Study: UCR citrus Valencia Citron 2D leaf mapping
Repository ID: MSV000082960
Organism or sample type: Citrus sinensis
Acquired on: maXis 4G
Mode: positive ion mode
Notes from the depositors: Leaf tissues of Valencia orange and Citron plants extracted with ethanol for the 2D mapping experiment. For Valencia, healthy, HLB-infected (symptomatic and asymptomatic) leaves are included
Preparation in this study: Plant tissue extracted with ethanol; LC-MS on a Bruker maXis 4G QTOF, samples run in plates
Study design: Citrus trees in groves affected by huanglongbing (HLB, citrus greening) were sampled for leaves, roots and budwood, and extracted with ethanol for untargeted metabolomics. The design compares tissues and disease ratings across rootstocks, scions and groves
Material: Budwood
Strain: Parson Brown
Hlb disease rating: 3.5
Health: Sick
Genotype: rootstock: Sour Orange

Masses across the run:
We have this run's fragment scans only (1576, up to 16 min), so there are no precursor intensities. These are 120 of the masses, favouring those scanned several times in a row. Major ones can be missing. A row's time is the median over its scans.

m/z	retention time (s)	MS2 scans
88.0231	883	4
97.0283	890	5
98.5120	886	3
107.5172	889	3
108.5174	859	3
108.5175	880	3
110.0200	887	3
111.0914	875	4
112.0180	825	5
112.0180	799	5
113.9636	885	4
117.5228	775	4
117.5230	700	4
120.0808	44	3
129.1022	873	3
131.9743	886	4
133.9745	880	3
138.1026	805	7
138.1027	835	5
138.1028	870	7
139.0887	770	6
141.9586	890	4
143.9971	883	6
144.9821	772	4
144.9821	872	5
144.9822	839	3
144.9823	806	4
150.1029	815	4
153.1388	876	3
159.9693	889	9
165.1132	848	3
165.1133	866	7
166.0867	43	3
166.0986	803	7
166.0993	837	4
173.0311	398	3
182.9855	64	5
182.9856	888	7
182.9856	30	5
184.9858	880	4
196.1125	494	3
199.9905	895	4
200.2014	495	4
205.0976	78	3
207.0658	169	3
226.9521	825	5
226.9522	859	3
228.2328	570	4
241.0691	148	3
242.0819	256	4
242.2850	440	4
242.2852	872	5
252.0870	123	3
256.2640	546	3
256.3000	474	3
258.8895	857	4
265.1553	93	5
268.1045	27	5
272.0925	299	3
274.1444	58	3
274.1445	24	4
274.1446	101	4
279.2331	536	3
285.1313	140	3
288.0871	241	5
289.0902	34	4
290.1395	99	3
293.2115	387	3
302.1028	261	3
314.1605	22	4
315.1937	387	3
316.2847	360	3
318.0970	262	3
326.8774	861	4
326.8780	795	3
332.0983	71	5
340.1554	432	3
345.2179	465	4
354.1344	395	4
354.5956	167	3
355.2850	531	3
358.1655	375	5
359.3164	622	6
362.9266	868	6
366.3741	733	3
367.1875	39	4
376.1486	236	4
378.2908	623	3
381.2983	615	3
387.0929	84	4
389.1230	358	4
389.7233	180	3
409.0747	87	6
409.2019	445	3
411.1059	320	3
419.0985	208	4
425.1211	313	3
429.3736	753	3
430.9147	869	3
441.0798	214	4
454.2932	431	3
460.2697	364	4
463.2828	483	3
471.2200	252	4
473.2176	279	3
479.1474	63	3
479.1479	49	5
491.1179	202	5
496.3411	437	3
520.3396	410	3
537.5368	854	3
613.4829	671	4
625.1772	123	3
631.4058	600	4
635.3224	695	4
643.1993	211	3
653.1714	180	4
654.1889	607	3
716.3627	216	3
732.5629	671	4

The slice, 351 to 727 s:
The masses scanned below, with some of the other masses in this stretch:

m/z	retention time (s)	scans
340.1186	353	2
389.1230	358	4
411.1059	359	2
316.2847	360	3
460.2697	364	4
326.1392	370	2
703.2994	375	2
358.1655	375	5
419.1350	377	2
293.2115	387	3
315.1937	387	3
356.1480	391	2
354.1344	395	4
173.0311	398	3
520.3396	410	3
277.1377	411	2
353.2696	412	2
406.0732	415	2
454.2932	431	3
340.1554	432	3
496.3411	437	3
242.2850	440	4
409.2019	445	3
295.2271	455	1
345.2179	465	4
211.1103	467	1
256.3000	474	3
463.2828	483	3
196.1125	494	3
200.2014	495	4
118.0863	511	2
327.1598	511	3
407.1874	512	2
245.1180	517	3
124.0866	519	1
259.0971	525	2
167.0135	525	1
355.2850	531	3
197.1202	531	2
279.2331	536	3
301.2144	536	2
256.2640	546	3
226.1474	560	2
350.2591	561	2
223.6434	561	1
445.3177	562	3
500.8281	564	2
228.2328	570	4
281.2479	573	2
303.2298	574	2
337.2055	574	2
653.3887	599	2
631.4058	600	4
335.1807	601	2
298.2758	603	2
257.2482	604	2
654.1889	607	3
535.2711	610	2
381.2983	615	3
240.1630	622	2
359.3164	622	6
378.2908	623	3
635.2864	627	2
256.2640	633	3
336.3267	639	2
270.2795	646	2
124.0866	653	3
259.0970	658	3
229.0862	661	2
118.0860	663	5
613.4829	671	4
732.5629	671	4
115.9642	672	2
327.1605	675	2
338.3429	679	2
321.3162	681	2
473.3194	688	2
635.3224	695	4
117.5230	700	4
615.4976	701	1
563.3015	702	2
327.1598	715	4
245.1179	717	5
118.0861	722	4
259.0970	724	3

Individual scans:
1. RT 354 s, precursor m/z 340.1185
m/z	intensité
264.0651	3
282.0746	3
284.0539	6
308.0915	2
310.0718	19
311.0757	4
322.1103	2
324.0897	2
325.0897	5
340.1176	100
Ion C19H18NO5+, likely [M+H]+ of C19H17NO5; structure open. Likely class: Quinolines and derivatives.
Chance of each structure for C19H17NO5 [M+H]+:
- COc1c(O)ccc2c(=O)c3c(O)cc4c(c3[nH]c12)C=CC(C)(C)O4, p=0.20
- Citracridone III, Cn1c2c(O)c(O)ccc2c(=O)c2c(O)cc3c(c21)C=CC(C)(C)O3, p=0.05
- none of these, p=0.75
Fragment ions:
- 340.1176 C19H18NO5+ (precursor)
- 310.0718 C17H12NO5+
- 308.0915 C18H14NO4+
- 284.0539 C15H10NO5+
- 282.0746 C16H12NO4+
- 264.0651 C16H10NO3+

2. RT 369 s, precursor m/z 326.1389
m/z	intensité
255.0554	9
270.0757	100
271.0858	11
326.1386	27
The ion is C19H20NO4+.
Chance of each structure for C19H19NO4 [M+H]+:
- Junosine, CC(C)=CCc1c(O)cc2c(c1O)c(=O)c1cccc(O)c1n2C, p=0.22
- Buxifoliadine C, COc1cc2[nH]c3c(O)cccc3c(=O)c2c(O)c1CC=C(C)C, p=0.10
- Glycocitrine-I, CC(C)=CCc1c(O)cc(O)c2c(=O)c3cccc(O)c3n(C)c12, p=0.06
- none of these, p=0.62
Fragment ions:
- 326.1386 C19H20NO4+ (precursor)
- 270.0757 C15H12NO4+

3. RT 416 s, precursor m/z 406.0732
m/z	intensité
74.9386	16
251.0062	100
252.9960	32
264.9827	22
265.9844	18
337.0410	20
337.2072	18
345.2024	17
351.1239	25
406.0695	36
Tentative composition C19H18Cl2N3O3+. Some main peaks are unassigned, so the spectrum may be mixed.

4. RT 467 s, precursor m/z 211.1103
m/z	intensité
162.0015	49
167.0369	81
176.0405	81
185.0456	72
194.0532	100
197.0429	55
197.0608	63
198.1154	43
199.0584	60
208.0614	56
No confident match or formula.

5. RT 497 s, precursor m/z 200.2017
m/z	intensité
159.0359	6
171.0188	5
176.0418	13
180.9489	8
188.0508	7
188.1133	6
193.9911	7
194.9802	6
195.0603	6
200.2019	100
Tentative composition C12H26NO+. This scan alone may not settle the call.

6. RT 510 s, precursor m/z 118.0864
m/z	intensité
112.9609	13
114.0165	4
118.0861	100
The ion is C5H12NO2+. This scan alone may not settle the call.

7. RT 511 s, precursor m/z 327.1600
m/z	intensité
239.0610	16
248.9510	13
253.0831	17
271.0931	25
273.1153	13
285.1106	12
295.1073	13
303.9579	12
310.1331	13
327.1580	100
The ion is C20H23O4+. This scan alone may not settle the call. Some main peaks are unassigned, so the spectrum may be mixed.

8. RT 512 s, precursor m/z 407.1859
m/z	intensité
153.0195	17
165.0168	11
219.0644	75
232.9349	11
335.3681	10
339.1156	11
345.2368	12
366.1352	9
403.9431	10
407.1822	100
Tentative composition C25H27O5+.

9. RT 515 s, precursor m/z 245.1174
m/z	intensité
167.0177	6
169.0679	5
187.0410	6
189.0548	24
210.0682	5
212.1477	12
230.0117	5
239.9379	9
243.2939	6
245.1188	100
Tentative composition C15H17O3+.

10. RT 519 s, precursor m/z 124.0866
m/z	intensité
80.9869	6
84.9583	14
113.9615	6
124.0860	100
Tentative composition C6H10N3+.

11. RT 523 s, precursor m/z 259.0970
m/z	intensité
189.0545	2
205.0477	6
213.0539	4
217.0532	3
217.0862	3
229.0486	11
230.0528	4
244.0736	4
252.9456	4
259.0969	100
Ion C15H15O4+, likely [M+H]+ of C15H14O4; structure open.
Chance of each structure for C15H14O4 [M+H]+:
- Xanthoxyletin, COc1c2c(cc3oc(=O)ccc13)OC(C)(C)C=C2, p=0.24
- 5-Methoxyseselin, COc1cc2c(c3oc(=O)ccc13)C=CC(C)(C)O2, p=0.07
- none of these, p=0.69
Fragment ions:
- 259.0969 C15H15O4+ (precursor)
- 229.0486 C13H9O4+
- 217.0862 C13H13O3+
- 213.0539 C13H9O3+
- 205.0477 C11H9O4+
- 189.0545 C11H9O3+

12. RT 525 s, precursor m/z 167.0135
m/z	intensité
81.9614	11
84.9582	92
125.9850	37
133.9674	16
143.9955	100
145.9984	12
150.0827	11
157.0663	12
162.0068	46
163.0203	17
Reads as calcium adduct ion (CaC5H7N2O2+).

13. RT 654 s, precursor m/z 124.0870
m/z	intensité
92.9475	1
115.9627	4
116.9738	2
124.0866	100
Tentative composition C6H10N3+.

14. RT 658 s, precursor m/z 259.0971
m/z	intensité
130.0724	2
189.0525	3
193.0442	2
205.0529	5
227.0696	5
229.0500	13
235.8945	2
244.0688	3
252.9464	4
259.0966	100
Tentative composition C15H15O4+.

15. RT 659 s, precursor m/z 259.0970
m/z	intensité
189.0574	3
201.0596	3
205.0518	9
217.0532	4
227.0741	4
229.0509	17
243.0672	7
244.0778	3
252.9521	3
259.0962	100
Ion C15H15O4+, likely [M+H]+ of C15H14O4; structure open.

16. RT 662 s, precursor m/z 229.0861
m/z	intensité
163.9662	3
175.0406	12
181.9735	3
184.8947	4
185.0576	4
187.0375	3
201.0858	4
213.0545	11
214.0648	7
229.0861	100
The ion is C14H13O3+.

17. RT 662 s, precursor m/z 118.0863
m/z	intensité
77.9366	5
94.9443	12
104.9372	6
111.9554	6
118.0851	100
The ion is C5H12NO2+.

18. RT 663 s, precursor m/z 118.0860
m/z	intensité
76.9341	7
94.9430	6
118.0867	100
The ion is C5H12NO2+. This scan alone may not settle the call.

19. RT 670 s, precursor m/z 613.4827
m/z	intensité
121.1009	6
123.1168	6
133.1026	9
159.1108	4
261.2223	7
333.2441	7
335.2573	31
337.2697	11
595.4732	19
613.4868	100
Ion C39H65O5+, likely [M+H]+ of C39H64O5; structure open.
Fragment ions:
- 613.4868 C39H65O5+ (precursor)
- 595.4732 C39H63O4+
- 335.2573 C21H35O3+
- 333.2441 C21H33O3+
- 261.2223 C18H29O+
- 123.1168 C9H15+
- 121.1009 C9H13+

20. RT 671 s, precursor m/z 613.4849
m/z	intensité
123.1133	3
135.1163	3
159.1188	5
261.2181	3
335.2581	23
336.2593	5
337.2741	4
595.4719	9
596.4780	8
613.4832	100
Tentative composition C39H65O5+.
Fragment ions:
- 613.4832 C39H65O5+ (precursor)
- 595.4719 C39H63O4+
- 337.2741 C21H37O3+
- 335.2581 C21H35O3+
- 135.1163 C10H15+

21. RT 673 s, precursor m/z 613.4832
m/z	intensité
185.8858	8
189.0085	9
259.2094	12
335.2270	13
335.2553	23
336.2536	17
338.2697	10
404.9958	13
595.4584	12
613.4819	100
Tentative composition C39H65O5+. This scan alone may not settle the call.

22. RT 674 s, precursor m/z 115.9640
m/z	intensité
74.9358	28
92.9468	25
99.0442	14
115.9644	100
Reads as inorganic or metal-containing ion.

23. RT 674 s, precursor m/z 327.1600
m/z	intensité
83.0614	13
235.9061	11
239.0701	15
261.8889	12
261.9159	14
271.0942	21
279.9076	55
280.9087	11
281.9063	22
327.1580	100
Tentative composition C20H23O4+. This scan alone may not settle the call.

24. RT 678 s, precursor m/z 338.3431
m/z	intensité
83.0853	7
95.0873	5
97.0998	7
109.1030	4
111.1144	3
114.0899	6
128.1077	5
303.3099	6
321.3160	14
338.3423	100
Likely the lipid FA 22:1 amide (C22H43NO, [M+H]+).
Fragment ions:
- 338.3423 C22H44NO+ (precursor)
- 321.3160 C22H41O+
- 128.1077 C7H14NO+
- 114.0899 C6H12NO+
- 97.0998 C7H13+
- 83.0853 C6H11+

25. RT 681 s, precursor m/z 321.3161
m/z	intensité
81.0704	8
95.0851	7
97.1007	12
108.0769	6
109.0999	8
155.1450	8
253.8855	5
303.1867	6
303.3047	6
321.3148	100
Comes out with scan 24, and together they fit one molecule, C22H43NO, as [M+H]+ there and [M+H-NH3]+ here. So this ion is probably C22H41O+.

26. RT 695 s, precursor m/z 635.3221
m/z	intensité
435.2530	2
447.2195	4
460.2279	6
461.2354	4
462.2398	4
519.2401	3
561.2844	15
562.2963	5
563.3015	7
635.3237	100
Formula candidates: C37H47O9+ 0.21.

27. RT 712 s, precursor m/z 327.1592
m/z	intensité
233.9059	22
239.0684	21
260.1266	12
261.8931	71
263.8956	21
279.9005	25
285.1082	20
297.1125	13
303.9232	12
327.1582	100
Tentative composition C20H23O4+. Some main peaks are unassigned, so the spectrum may be mixed.

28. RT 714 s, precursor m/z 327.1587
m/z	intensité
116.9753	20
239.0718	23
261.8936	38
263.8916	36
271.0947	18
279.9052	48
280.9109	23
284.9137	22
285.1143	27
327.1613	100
Tentative composition C20H23O4+. Some main peaks are unassigned, so the spectrum may be mixed.

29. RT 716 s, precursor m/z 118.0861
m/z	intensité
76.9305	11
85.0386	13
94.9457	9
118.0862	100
Tentative composition C5H12NO2+. This scan alone may not settle the call.

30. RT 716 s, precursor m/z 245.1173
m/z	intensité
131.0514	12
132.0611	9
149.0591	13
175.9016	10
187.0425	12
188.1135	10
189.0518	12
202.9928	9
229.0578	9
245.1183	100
Ion C15H17O3+, likely [M+H]+ of C15H16O3; structure open.

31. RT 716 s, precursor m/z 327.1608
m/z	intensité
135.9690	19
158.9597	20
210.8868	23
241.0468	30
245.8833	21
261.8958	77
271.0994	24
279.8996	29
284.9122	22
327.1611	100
Tentative composition C20H23O4+. This scan alone may not settle the call. Some main peaks are unassigned, so the spectrum may be mixed.

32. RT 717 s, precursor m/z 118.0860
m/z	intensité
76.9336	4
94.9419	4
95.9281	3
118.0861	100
The ion is C5H12NO2+.

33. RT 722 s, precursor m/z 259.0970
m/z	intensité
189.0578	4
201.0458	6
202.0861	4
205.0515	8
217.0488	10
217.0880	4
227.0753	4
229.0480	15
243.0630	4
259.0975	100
Ion C15H15O4+, likely [M+H]+ of C15H14O4; structure open.

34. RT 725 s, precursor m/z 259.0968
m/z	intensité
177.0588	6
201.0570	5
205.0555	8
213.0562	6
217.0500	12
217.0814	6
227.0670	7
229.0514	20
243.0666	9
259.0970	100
Ion C15H15O4+, likely [M+H]+ of C15H14O4; structure open.

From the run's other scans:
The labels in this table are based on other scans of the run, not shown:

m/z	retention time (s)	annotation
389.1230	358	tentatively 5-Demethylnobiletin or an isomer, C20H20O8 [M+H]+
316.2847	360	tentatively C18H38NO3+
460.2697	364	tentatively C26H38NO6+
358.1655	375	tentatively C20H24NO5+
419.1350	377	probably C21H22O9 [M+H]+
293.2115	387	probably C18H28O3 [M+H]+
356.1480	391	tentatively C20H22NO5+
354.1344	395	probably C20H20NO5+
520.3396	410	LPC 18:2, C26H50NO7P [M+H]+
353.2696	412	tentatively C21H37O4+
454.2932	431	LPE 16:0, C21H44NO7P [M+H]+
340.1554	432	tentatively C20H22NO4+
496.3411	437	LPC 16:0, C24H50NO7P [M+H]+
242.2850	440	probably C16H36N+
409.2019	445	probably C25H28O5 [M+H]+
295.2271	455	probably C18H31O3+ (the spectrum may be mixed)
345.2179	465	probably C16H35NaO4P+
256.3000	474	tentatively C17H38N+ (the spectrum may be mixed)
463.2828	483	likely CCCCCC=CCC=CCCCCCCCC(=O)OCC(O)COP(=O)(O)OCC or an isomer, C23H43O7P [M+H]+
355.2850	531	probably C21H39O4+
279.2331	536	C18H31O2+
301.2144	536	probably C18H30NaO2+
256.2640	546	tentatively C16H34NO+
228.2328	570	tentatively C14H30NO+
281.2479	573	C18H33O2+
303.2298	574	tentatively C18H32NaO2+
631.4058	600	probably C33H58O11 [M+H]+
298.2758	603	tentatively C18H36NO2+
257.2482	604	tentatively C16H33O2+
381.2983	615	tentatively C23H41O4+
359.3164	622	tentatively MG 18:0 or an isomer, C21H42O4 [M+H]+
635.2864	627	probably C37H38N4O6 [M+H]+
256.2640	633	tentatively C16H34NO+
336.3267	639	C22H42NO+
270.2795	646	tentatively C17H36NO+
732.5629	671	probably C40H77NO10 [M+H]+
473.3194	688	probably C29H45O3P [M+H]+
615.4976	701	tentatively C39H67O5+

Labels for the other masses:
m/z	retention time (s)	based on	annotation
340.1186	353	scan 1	probably C19H17NO5 [M+H]+
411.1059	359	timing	probably [M+Na]+ of the molecule that gives 389.1230 (tentatively 5-Demethylnobiletin or an isomer)
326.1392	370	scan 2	C19H20NO4+
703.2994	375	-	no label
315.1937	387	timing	probably [M+Na]+ of the molecule that gives 293.2115 (C18H28O3)
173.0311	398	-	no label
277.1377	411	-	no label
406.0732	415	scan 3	tentatively C19H18Cl2N3O3+ (the spectrum may be mixed)
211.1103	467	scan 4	no label
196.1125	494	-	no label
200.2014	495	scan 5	tentatively C12H26NO+
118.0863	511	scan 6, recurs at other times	probably C5H12NO2+ (perhaps background, or a peak's tail)
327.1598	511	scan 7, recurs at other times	probably C20H23O4+ (the spectrum may be mixed) (perhaps background, or a peak's tail)
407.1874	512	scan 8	tentatively C25H27O5+
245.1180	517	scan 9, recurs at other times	tentatively C15H17O3+ (perhaps background, or a peak's tail)
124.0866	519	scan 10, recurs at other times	tentatively C6H10N3+ (perhaps background, or a peak's tail)
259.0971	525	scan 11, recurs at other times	probably C15H14O4 [M+H]+ (perhaps background, or a peak's tail)
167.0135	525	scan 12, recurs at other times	probably a calcium adduct ion (perhaps background, or a peak's tail)
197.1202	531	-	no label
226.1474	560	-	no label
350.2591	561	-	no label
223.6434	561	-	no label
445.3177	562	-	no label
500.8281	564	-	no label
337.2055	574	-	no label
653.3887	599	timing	probably [M+Na]+ of the molecule that gives 631.4058 (C33H58O11)
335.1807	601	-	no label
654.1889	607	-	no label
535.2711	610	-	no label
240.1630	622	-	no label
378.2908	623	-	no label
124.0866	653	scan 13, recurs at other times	tentatively C6H10N3+ (perhaps background, or a peak's tail)
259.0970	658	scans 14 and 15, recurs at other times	probably C15H14O4 [M+H]+ (perhaps background, or a peak's tail)
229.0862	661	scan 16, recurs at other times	probably C14H13O3+ (perhaps background, or a peak's tail)
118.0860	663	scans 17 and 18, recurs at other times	probably C5H12NO2+ (perhaps background, or a peak's tail)
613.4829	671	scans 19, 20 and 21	probably C39H64O5 [M+H]+
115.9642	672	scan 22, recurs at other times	probably an inorganic or metal-containing ion (perhaps background, or a peak's tail)
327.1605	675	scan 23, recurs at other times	tentatively C20H23O4+ (perhaps background, or a peak's tail)
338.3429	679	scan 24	likely FA 22:1 amide, C22H43NO [M+H]+, usually a lab contaminant
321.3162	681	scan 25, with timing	probably [M+H-NH3]+ of the molecule that gives 338.3429 (likely FA 22:1 amide), usually a lab contaminant
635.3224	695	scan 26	no label
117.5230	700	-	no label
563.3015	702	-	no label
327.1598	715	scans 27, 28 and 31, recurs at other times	tentatively C20H23O4+ (the spectrum may be mixed) (perhaps background, or a peak's tail)
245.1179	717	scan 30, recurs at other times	probably C15H16O3 [M+H]+ (perhaps background, or a peak's tail)
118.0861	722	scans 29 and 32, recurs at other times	tentatively C5H12NO2+ (perhaps background, or a peak's tail)
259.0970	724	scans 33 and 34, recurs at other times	probably C15H14O4 [M+H]+ (perhaps background, or a peak's tail)

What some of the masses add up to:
- At 358 s, 2 masses probably come from one molecule, tentatively 5-Demethylnobiletin or an isomer (C20H20O8): 389.1230 [M+H]+ and 411.1059 [M+Na]+.
- At 387 s, 2 masses probably come from one molecule, C18H28O3: 293.2115 [M+H]+ and 315.1937 [M+Na]+.
- At 600 s, 2 masses probably come from one molecule, C33H58O11: 631.4058 [M+H]+ and 653.3887 [M+Na]+.
- At 679 s, 2 masses probably come from one molecule, likely FA 22:1 amide (C22H43NO), usually a lab contaminant: 338.3429 [M+H]+ and 321.3162 [M+H-NH3]+.